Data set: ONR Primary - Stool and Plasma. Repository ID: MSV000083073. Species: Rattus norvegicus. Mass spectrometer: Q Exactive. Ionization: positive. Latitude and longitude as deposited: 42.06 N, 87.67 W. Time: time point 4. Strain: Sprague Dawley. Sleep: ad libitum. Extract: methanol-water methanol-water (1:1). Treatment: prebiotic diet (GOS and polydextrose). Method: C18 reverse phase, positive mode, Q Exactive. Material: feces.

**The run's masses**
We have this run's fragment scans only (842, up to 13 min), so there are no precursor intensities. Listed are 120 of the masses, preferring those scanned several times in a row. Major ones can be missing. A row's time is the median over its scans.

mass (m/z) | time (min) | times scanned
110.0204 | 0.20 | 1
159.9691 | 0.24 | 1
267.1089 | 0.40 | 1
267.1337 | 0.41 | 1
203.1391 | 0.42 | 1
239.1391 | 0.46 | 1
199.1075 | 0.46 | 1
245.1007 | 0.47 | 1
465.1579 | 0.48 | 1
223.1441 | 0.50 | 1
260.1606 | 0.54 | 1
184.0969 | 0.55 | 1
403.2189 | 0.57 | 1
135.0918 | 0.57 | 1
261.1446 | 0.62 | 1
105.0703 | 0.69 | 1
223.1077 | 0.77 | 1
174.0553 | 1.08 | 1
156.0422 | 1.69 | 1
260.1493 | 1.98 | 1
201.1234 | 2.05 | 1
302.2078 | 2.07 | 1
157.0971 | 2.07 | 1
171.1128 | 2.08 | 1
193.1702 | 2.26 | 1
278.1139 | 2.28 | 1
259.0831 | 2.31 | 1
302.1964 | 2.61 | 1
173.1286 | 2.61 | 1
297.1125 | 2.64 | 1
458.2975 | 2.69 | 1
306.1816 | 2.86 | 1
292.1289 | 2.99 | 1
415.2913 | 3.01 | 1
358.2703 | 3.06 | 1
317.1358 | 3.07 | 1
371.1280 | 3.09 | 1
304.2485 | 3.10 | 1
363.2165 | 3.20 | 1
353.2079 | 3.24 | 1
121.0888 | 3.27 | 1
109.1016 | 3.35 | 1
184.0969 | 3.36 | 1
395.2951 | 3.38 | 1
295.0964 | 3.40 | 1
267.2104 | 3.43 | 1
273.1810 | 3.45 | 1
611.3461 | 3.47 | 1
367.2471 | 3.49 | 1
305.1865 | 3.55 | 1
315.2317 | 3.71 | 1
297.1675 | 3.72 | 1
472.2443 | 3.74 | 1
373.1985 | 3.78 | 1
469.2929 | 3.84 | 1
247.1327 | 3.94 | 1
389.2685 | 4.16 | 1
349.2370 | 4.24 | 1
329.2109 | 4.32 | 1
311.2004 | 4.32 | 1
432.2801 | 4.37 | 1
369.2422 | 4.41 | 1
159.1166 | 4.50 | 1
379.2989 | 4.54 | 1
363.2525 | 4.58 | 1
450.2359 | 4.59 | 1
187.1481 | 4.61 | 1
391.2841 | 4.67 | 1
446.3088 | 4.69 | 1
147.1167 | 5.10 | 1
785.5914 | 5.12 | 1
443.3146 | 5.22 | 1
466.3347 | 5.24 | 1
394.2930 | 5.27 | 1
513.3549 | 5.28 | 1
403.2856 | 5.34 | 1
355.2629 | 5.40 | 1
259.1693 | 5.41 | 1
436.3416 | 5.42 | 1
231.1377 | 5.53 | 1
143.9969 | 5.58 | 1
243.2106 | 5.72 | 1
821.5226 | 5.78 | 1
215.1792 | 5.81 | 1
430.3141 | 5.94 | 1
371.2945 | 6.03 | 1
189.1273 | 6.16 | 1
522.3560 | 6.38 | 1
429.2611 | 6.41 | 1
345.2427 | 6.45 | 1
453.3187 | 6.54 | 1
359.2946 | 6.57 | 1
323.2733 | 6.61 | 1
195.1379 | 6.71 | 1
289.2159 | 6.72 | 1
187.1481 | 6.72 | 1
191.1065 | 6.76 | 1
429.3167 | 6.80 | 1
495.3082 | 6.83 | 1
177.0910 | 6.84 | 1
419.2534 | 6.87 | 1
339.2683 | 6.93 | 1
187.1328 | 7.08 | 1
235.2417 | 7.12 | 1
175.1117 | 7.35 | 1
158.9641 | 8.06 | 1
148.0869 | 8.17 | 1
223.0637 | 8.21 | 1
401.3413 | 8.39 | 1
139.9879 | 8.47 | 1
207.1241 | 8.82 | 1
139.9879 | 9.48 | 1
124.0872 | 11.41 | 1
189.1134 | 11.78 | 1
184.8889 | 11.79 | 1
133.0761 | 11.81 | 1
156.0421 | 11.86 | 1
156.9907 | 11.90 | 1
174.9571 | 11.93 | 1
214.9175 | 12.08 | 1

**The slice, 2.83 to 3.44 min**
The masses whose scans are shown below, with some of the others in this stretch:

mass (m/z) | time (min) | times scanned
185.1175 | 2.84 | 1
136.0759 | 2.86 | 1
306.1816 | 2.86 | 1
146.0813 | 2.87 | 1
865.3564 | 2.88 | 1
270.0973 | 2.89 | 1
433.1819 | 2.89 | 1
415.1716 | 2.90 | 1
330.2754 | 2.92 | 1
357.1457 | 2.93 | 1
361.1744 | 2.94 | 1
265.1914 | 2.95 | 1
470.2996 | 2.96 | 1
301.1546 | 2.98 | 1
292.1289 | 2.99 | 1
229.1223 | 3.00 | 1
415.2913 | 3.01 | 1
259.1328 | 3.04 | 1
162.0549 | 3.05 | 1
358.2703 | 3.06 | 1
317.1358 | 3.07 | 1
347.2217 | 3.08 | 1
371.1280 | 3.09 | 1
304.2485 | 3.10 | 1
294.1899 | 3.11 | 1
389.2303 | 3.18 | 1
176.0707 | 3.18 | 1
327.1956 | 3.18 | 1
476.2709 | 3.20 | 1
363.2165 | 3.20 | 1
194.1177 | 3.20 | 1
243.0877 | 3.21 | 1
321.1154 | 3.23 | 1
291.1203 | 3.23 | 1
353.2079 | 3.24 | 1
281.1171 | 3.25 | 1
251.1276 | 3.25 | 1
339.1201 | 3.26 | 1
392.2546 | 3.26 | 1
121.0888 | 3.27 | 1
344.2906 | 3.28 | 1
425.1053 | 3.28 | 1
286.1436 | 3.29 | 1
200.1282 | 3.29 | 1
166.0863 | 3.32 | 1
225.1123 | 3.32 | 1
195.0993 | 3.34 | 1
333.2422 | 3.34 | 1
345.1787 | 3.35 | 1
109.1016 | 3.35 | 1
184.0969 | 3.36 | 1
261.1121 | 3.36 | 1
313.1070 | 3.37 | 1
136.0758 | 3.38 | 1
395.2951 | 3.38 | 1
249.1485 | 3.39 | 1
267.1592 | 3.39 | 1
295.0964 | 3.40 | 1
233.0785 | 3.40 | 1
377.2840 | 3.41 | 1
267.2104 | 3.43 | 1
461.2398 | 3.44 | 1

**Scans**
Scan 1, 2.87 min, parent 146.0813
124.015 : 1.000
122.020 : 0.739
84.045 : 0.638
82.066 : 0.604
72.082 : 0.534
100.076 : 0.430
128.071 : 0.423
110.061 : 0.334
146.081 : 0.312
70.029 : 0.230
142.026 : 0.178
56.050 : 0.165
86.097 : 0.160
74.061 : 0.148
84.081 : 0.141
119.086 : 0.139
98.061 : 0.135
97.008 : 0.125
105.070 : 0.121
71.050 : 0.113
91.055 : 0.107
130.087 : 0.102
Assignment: Ion formula C6H12NO3+; adduct and structure open. Estimated probability 0.99.
Peak formulas, by exact mass: 146.081: C6H12NO3+ precursor | 128.071: C6H10NO2+ loss of H2O | 110.061: C6H8NO+ loss of 2 H2O | 100.076: C5H10NO+ loss of CH2O2 | 98.061: C5H8NO+ loss of CH4O2 | 84.081: C5H10N+ loss of CH2O3 | 84.045: C4H6NO+ loss of C2H6O2 | 82.066: C5H8N+ loss of CH2O2 + H2O | 74.061: C3H8NO+ loss of C3H4O2 | 72.082: C4H10N+ loss of C2H2O3 | 71.050: C4H7O+ loss of C2H5NO2 | 70.029: C3H4NO+ loss of C3H8O2 | 56.050: C3H6N+ loss of C3H6O3

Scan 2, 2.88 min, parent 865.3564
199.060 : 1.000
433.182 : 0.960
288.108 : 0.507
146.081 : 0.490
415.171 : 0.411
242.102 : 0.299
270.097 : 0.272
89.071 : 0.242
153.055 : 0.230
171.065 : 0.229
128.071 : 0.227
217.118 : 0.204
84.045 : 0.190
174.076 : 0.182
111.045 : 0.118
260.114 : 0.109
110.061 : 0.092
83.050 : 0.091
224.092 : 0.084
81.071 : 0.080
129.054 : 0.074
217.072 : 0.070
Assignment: The ion at 433.182 would be the monomer if this is a proton-bound dimer. Small ions: 171.065 C8H11O4+, 153.055 C8H9O3+, 146.081 C6H12NO3+, 128.071 C6H10NO2+, 111.045 C6H7O2+, 110.061 C6H8NO+, 89.071 C3H9N2O+, 83.050 C5H7O+, 81.071 C6H9+.

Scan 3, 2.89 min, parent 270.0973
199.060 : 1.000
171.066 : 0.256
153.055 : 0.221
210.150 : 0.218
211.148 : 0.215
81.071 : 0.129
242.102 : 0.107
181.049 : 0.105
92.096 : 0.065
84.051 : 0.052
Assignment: Small ions: 171.066 C8H11O4+, 153.055 C8H9O3+. Tentative formulas, best first: C12H16NO6+ 0.39.

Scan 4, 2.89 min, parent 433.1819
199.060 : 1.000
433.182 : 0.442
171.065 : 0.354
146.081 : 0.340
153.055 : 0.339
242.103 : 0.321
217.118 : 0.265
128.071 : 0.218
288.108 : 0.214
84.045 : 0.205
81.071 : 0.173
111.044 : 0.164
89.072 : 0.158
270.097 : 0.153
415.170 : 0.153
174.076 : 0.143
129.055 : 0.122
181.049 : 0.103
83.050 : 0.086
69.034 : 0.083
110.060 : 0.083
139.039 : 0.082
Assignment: Tentative formulas, best first: C18H29N2O10+ 0.74. Top candidate: [M+H]+ of C18H28N2O10. If C18H29N2O10+: peaks explained: 288.108 C12H18NO7+, 242.103 C11H16NO5+, 217.118 C9H17N2O4+, 199.060 C9H11O5+, 181.049 C9H9O4+, 174.076 C7H12NO4+, 171.065 C8H11O4+, 153.055 C8H9O3+, 146.081 C6H12NO3+, 139.039 C7H7O3+, 129.055 C6H9O3+, 128.071 C6H10NO2+, 111.044 C6H7O2+, 110.060 C6H8NO+, 89.072 C3H9N2O+, 84.045 C4H6NO+, 83.050 C5H7O+, 81.071 C6H9+, 69.034 C4H5O+.

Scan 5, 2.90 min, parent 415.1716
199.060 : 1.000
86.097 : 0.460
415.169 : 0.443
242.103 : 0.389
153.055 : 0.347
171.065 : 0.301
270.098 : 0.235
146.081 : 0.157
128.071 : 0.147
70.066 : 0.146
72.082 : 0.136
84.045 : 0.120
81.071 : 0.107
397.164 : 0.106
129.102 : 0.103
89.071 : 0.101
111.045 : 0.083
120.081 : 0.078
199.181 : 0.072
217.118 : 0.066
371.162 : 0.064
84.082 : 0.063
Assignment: Small ions: 153.055 C8H9O3+, 146.081 C6H12NO3+, 129.102 C6H13N2O+, 128.071 C6H10NO2+, 120.081 C8H10N+, 111.045 C6H7O2+, 89.071 C3H9N2O+, 86.097 C5H12N+, 84.045 C4H6NO+. Tentative formulas, best first: C18H27N2O9+ 0.45.

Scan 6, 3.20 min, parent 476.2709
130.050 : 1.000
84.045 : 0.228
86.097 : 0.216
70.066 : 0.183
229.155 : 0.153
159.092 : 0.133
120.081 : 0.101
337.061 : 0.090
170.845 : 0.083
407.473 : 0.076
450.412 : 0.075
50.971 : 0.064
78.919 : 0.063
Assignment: Small ions: 159.092 C10H11N2+, 130.050 C5H8NO3+, 120.081 C8H10N+, 84.045 C4H6NO+, 70.066 C4H8N+.

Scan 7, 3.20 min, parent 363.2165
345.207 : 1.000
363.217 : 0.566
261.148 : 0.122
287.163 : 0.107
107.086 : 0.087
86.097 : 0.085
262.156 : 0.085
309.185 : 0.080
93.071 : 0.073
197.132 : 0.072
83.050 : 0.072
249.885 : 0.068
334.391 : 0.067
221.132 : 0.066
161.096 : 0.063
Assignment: C21H31O5+; most likely C21H30O5 as [M+H]+. No structure assigned. Estimated probability 0.86.
Peak formulas, by exact mass: 363.217: C21H31O5+ precursor | 345.207: C21H29O4+ loss of H2O | 309.185: C21H25O2+ loss of 3 H2O | 261.148: C16H21O3+ loss of C5H10O2 | 197.132: C15H17+ loss of C6H14O5 | 161.096: C11H13O+ | 107.086: C8H11+ | 93.071: C7H9+ | 83.050: C5H7O+
Possible structures for C21H30O5 [M+H]+ (probability): Poststerone, CC(=O)C1CCC2(O)C3=CC(=O)C4CC(O)C(O)CC4(C)C3CCC12C 0.19 | none of these 0.81

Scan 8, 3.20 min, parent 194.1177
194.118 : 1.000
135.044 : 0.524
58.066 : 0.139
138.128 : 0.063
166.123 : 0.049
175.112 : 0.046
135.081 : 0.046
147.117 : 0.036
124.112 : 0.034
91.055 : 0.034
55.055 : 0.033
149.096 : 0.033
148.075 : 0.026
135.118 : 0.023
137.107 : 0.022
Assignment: [M]+ of C11H16NO2; best candidate, uncertain: (4-carboxyphenyl)methyl-trimethylazanium, C[N+](C)(C)Cc1ccc(C(=O)O)cc1. Estimated probability 0.52.
Peak formulas, by exact mass: 194.118: C11H16NO2+ precursor | 166.123: C10H16NO+ loss of CO | 149.096: C10H13O+ loss of CH3NO | 138.128: C9H16N+ loss of C2O2 | 135.118: C10H15+ loss of CHNO2 | 135.081: C9H11O+ loss of C2H5NO | 135.044: C8H7O2+ loss of C3H9N | 124.112: C8H14N+ loss of C3H2O2 | 91.055: C7H7+ loss of C4H9NO2 | 58.066: C3H8N+ loss of C8H8O2 | 55.055: C4H7+ loss of C7H9NO2
Possible structures for C11H16NO2 [M]+ (probability): (4-carboxyphenyl)methyl-trimethylazanium, C[N+](C)(C)Cc1ccc(C(=O)O)cc1 0.52 | (3-carboxyphenyl)methyl-trimethylazanium, C[N+](C)(C)Cc1cccc(C(=O)O)c1 0.06 | none of these 0.42

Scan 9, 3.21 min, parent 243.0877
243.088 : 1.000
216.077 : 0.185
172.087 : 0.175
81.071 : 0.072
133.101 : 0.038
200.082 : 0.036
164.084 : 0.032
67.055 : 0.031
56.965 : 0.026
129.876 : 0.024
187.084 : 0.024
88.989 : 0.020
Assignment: Likely lumichrome, Cc1cc2nc3[nH]c(=O)[nH]c(=O)c3nc2cc1C (C12H10N4O2, [M+H]+). Estimated probability 0.86.
Peak formulas, by exact mass: 243.088: C12H11N4O2+ precursor | 216.077: C11H10N3O2+ loss of HCN | 200.082: C11H10N3O+ loss of HNCO | 172.087: C10H10N3+ loss of C2HNO2 | 67.055: C5H7+ loss of C7H4N4O2
Possible structures for C12H10N4O2 [M+H]+ (probability): lumichrome, Cc1cc2nc3[nH]c(=O)[nH]c(=O)c3nc2cc1C 0.86 | none of these 0.14

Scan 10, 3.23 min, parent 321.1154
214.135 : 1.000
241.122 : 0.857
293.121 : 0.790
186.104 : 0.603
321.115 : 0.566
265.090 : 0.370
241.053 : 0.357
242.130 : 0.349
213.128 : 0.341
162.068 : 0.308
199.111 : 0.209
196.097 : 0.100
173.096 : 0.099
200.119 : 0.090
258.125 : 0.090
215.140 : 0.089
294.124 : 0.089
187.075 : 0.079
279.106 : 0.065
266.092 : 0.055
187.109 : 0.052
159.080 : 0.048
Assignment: Mass differences fit CO to 293.121. Tentative formulas, best first: C17H21O4S+ 0.56. If C17H21O4S+: fragment formulas: 293.121 C16H21O3S+, 279.106 C15H19O3S+, 265.090 C14H17O3S+, 241.122 C16H17O2+, 241.053 C11H13O4S+, 213.128 C15H17O+, 199.111 C14H15O+, 187.075 C12H11O2+, 173.096 C12H13O+, 159.080 C11H11O+.

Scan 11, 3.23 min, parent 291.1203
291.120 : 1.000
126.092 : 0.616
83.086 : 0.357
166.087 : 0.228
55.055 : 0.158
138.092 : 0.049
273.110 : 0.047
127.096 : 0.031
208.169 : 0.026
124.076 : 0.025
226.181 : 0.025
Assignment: Best ion formula, uncertain: C14H20NaO5+. This scan alone may not settle the call.

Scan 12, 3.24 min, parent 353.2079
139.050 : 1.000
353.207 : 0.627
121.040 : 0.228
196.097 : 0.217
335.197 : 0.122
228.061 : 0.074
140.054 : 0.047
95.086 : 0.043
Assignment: Tentative formulas, best first: C18H29N2O5+ 0.66. Top candidate: [M+H]+ of C18H28N2O5. If C18H29N2O5+: fragment formulas: 335.197 C18H27N2O4+, 196.097 C10H14NO3+, 139.050 C6H7N2O2+, 121.040 C6H5N2O+, 95.086 C7H11+.

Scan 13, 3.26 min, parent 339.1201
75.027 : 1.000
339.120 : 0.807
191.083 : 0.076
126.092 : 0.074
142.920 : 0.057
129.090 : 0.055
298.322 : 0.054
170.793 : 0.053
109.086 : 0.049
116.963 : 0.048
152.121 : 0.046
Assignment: Ion formula C18H20NaO5+; adduct and structure open. Another ion of the same compound would help confirm this.

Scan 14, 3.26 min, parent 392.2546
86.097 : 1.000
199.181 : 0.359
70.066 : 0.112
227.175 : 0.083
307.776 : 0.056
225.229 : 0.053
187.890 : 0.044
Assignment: [M+H]+ of C21H33N3O4; a weak lead is Leu-Leu-Phe, CC(C)CC(N)C(=O)NC(CC(C)C)C(=O)NC(Cc1ccccc1)C(=O)O or something close to it. Estimated probability 0.52. Class: Polypeptides.
Peak formulas, by exact mass: 199.181: C11H23N2O+ loss of C10H11NO3 | 86.097: C5H12N+ | 70.066: C4H8N+
Possible structures for C21H33N3O4 [M+H]+ (probability): Leu-Leu-Phe, CC(C)CC(N)C(=O)NC(CC(C)C)C(=O)NC(Cc1ccccc1)C(=O)O 0.21 | Ile-Leu-Phe, CCC(C)C(N)C(=O)NC(CC(C)C)C(=O)NC(Cc1ccccc1)C(=O)O 0.05 | Leu-Ile-Phe, CCC(C)C(NC(=O)C(N)CC(C)C)C(=O)NC(Cc1ccccc1)C(=O)O 0.05 | Ile-Ile-Phe, CCC(C)C(N)C(=O)NC(C(=O)NC(Cc1ccccc1)C(=O)O)C(C)CC 0.04 | none of these 0.65

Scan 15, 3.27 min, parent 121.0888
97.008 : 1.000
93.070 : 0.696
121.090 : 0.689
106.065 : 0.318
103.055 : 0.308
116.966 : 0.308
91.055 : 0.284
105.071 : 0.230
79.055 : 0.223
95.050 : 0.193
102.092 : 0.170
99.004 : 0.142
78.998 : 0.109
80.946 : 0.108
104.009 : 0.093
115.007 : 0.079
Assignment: Small ions: 106.065 C7H8N+, 105.071 C8H9+, 93.070 C7H9+, 91.055 C7H7+, 79.055 C6H7+.

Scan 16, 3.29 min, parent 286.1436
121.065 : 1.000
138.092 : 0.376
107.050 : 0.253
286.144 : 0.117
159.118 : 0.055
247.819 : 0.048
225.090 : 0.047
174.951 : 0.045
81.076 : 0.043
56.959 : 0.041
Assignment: Likely 3-(4-hydroxyphenyl)-N-[2-(4-hydroxyphenyl)ethyl]propanamide, O=C(CCc1ccc(O)cc1)NCCc1ccc(O)cc1 (C17H19NO3, [M+H]+). Estimated probability 0.72.
Peak formulas, by exact mass: 286.144: C17H20NO3+ precursor | 159.118: C12H15+ loss of C5H5NO3 | 138.092: C8H12NO+ (piece *NCCc1ccc(O)cc1) | 121.065: C8H9O+ (piece *CCc1ccc(O)cc1) | 107.050: C7H7O+ hydroxybenzyl
Possible structures for C17H19NO3 [M+H]+ (probability): 3-(4-hydroxyphenyl)-N-[2-(4-hydroxyphenyl)ethyl]propanamide, O=C(CCc1ccc(O)cc1)NCCc1ccc(O)cc1 0.72 | none of these 0.28

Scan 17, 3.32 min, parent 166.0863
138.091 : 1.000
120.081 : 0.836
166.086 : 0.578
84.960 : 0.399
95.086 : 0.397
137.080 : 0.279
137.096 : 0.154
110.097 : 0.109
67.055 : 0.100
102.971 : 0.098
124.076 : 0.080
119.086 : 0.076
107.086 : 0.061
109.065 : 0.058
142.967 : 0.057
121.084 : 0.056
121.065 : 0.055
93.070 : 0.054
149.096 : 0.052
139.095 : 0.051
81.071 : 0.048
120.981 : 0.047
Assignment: C9H12NO2+; most likely C9H11NO2 as [M+H]+. No structure assigned. Estimated probability 0.76.
Peak formulas, by exact mass: 166.086: C9H12NO2+ precursor | 138.091: C8H12NO+ loss of CO | 124.076: C7H10NO+ loss of C2H2O | 121.065: C8H9O+ loss of CH3NO | 120.081: C8H10N+ loss of CH2O2 | 110.097: C7H12N+ loss of C2O2 | 109.065: C7H9O+ loss of C2H3NO | 107.086: C8H11+ loss of CHNO2 | 95.086: C7H11+ loss of C2HNO2 | 93.070: C7H9+ loss of C2H3NO2 | 81.071: C6H9+ loss of C3H3NO2 | 67.055: C5H7+ loss of C4H5NO2
Possible structures for C9H11NO2 [M+H]+ (probability): Phenylalanine, NC(Cc1ccccc1)C(=O)O 0.31 | none of these 0.69

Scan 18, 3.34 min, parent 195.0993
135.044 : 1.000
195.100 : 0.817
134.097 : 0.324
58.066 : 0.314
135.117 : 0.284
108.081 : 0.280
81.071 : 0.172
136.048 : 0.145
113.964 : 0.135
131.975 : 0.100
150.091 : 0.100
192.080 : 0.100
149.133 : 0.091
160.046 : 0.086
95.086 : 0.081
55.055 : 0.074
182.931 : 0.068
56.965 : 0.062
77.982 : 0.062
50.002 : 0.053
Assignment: Best ion formula, uncertain: C7H11N6O+. Possibly formed in the source.

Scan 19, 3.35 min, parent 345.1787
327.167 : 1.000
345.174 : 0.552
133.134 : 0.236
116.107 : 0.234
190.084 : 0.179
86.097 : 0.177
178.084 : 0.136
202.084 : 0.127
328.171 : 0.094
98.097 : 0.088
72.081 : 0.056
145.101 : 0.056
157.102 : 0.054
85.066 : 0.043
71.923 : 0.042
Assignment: Small ions: 157.102 C12H13+, 145.101 C11H13+, 133.134 C6H17N2O+, 116.107 C6H14NO+, 98.097 C6H12N+, 86.097 C5H12N+, 72.081 C4H10N+.

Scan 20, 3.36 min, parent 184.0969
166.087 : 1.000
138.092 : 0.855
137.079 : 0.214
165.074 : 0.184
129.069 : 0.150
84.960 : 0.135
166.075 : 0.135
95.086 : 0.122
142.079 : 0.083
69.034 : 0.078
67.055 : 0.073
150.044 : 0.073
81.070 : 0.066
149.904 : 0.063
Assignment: C9H14NO3+; most likely C9H13NO3 as [M+H]+. No structure assigned. Estimated probability 0.91.
Peak formulas, by exact mass: 166.087: C9H12NO2+ loss of H2O | 138.092: C8H12NO+ loss of CH2O2 | 95.086: C7H11+ loss of C2H3NO3 | 81.070: C6H9+ loss of C3H5NO3 | 69.034: C4H5O+ loss of C5H9NO2 | 67.055: C5H7+ loss of C4H7NO3

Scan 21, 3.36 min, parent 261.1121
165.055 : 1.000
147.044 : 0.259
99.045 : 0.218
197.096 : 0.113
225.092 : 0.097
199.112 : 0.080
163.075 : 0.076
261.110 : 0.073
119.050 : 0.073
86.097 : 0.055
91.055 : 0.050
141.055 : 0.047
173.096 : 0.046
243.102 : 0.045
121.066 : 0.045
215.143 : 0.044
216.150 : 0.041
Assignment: Ion formula C15H17O4+; adduct and structure open. Estimated probability 1.00.
Peak formulas, by exact mass: 261.110: C15H17O4+ precursor | 243.102: C15H15O3+ loss of H2O | 225.092: C15H13O2+ loss of 2 H2O | 199.112: C14H15O+ loss of CH2O3 | 197.096: C14H13O+ loss of CH2O2 + H2O | 173.096: C12H13O+ loss of C3H4O3 | 165.055: C9H9O3+ loss of C6H8O | 163.075: C10H11O2+ loss of C5H6O2 | 147.044: C9H7O2+ loss of C6H10O2 | 141.055: C7H9O3+ loss of C8H8O | 121.066: C8H9O+ loss of C7H8O3 | 119.050: C8H7O+ loss of C7H10O3 | 99.045: C5H7O2+ loss of C10H10O2 | 91.055: C7H7+ loss of C8H10O4

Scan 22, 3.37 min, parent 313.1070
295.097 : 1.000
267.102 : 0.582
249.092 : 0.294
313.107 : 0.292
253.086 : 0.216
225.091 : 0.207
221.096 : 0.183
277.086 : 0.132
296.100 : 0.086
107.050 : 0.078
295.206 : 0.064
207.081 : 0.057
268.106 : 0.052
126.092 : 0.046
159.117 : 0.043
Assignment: C18H17O5+; most likely C18H16O5 as [M+H]+. No structure assigned. Estimated probability 0.89.
Peak formulas, by exact mass: 313.107: C18H17O5+ precursor | 295.097: C18H15O4+ loss of H2O | 277.086: C18H13O3+ loss of 2 H2O | 267.102: C17H15O3+ loss of CH2O2 | 253.086: C16H13O3+ loss of C2H4O2 | 249.092: C17H13O2+ loss of CH2O2 + H2O | 225.091: C15H13O2+ loss of C3H4O3 | 221.096: C16H13O+ loss of C2H4O4 | 207.081: C15H11O+ loss of C3H6O4 | 107.050: C7H7O+

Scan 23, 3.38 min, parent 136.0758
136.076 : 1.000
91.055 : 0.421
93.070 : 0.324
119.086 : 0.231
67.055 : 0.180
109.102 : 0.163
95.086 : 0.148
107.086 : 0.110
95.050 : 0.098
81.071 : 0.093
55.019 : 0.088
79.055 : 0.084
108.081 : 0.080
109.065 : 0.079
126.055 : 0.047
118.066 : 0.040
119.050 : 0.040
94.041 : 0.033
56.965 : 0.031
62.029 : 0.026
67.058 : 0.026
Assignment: Ion formula C8H10NO+; adduct and structure open. Estimated probability 1.00.
Peak formulas, by exact mass: 136.076: C8H10NO+ precursor | 119.050: C8H7O+ loss of NH3 | 118.066: C8H8N+ loss of H2O | 109.065: C7H9O+ loss of HCN | 108.081: C7H10N+ loss of CO | 95.050: C6H7O+ loss of C2H3N | 93.070: C7H9+ loss of HNCO | 91.055: C7H7+ loss of CH3NO | 81.071: C6H9+ loss of C2HNO | 79.055: C6H7+ loss of C2H3NO | 67.055: C5H7+ loss of C3H3NO | 55.019: C3H3O+ loss of C5H7N

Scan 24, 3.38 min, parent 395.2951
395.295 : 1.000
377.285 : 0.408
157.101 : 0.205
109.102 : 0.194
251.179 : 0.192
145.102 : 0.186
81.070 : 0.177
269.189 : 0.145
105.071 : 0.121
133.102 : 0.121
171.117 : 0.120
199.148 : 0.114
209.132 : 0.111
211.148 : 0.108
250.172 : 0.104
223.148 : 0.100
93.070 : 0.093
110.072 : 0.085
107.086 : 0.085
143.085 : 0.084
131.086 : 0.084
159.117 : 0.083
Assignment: Ion formula C27H39O2+; adduct and structure open. Estimated probability 1.00.
Peak formulas, by exact mass: 395.295: C27H39O2+ precursor | 377.285: C27H37O+ loss of H2O | 251.179: C19H23+ loss of C8H16O2 | 250.172: C19H22+• | 223.148: C17H19+ loss of C10H20O2 | 211.148: C16H19+ loss of C11H20O2 | 209.132: C16H17+ loss of C11H22O2 | 199.148: C15H19+ loss of C12H20O2 | 171.117: C13H15+ | 159.117: C12H15+ | 157.101: C12H13+ | 145.102: C11H13+ | 143.085: C11H11+ | 133.102: C10H13+ | 131.086: C10H11+ | 109.102: C8H13+ | 107.086: C8H11+ | 105.071: C8H9+ | 93.070: C7H9+ | 81.070: C6H9+

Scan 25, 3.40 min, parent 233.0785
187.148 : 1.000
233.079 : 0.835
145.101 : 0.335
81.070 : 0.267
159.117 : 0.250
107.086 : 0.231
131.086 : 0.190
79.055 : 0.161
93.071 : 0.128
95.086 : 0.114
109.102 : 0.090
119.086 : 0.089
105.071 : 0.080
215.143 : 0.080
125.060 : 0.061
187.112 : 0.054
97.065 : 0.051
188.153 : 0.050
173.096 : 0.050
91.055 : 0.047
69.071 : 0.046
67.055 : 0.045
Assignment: C11H14NaO4+; most likely C11H14O4 as [M+Na]+. No structure assigned. Estimated probability 0.84.
Peak formulas, by exact mass: 233.079: C11H14NaO4+ precursor | 131.086: C10H11+ loss of CH3NaO4 | 125.060: C7H9O2+ loss of C4H5NaO2 | 119.086: C9H11+ loss of C2H3NaO4 | 109.102: C8H13+ loss of C3HNaO4 | 107.086: C8H11+ loss of C3H3NaO4 | 105.071: C8H9+ loss of C3H5NaO4 | 97.065: C6H9O+ loss of C5H5NaO3 | 95.086: C7H11+ loss of C4H3NaO4 | 93.071: C7H9+ loss of C4H5NaO4 | 91.055: C7H7+ loss of C4H7NaO4 | 81.070: C6H9+ loss of C5H5NaO4 | 79.055: C6H7+ loss of C5H7NaO4 | 69.071: C5H9+ loss of C6H5NaO4 | 67.055: C5H7+ loss of C6H7NaO4
Possible structures for C11H14O4 [M+Na]+ (probability): COc1ccc(CCC(=O)O)cc1OC 0.13 | none of these 0.87

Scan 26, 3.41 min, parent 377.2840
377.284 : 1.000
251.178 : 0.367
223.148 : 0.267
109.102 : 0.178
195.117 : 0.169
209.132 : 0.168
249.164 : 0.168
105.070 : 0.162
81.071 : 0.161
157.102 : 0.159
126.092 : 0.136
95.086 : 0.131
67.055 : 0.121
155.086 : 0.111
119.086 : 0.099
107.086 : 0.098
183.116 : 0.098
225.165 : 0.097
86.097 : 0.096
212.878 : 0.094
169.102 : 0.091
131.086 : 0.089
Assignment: Small ions: 169.102 C13H13+, 157.102 C12H13+, 155.086 C12H11+, 131.086 C10H11+, 126.092 C7H12NO+, 119.086 C9H11+, 109.102 C8H13+, 107.086 C8H11+, 105.070 C8H9+, 95.086 C7H11+, 86.097 C5H12N+, 81.071 C6H9+, 67.055 C5H7+.

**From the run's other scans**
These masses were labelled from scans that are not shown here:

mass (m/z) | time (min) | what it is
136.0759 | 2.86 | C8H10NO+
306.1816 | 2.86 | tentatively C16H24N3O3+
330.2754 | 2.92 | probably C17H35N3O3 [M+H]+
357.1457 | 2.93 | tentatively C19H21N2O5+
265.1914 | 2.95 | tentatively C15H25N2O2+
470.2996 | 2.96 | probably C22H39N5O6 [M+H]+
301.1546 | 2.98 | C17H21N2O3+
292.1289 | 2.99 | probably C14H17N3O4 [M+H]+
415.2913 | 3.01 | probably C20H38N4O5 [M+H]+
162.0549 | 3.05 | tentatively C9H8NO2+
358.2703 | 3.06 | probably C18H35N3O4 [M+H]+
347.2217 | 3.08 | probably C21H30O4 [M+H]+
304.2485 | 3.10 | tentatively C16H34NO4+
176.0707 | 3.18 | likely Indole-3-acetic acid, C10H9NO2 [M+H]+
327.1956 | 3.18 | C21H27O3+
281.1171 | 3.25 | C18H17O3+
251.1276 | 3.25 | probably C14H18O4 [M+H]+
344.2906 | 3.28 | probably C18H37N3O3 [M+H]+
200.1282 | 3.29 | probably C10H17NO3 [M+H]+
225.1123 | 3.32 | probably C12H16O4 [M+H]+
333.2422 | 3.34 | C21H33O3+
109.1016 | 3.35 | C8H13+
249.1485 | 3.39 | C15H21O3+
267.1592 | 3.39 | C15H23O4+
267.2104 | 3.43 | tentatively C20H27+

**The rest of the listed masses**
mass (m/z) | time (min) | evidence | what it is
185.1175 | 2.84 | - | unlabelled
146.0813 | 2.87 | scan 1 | C6H12NO3+
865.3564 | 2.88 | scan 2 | unlabelled
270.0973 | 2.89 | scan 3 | unlabelled
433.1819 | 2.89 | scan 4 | unlabelled
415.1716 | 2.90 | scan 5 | unlabelled
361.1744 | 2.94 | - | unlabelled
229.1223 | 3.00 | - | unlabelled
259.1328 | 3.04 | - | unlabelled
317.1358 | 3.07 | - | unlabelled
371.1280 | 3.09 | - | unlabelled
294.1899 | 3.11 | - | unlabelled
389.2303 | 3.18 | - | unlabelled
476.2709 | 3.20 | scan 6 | unlabelled
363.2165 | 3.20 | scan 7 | probably C21H30O5 [M+H]+
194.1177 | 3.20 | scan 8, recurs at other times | tentatively (4-carboxyphenyl)methyl-trimethylazanium, C11H16NO2 [M]+, usually a lab contaminant (perhaps background, or a peak's tail)
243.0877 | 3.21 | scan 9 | likely lumichrome, C12H10N4O2 [M+H]+
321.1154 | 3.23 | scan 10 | unlabelled
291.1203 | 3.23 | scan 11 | tentatively C14H20NaO5+
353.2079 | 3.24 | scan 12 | unlabelled
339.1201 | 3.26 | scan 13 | probably C18H20NaO5+
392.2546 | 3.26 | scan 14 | tentatively Leu-Leu-Phe or an isomer, C21H33N3O4 [M+H]+
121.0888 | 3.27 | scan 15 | unlabelled
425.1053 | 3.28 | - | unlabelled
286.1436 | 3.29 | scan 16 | likely 3-(4-hydroxyphenyl)-N-[2-(4-hydroxyphenyl)ethyl]propanamide, C17H19NO3 [M+H]+
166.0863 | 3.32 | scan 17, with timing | probably [M+H-H2O]+ of the molecule that gives 184.0969 (C9H13NO3)
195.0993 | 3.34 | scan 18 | tentatively C7H11N6O+
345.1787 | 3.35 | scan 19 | unlabelled
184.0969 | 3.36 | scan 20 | probably C9H13NO3 [M+H]+
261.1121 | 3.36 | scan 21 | C15H17O4+
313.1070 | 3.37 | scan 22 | probably C18H16O5 [M+H]+
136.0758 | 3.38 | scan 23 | C8H10NO+
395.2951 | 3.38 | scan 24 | C27H39O2+
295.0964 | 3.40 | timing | probably [M+H-H2O]+ of the molecule that gives 313.1070 (C18H16O5)
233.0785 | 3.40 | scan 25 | probably C11H14O4 [M+Na]+
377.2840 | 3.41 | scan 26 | unlabelled
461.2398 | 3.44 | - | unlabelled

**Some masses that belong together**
- At 3.36 min, 2 masses probably come from one molecule, C9H13NO3: 184.0969 [M+H]+ and 166.0863 [M+H-H2O]+.
- At 3.37 min, 2 masses probably come from one molecule, C18H16O5: 313.1070 [M+H]+ and 295.0964 [M+H-H2O]+.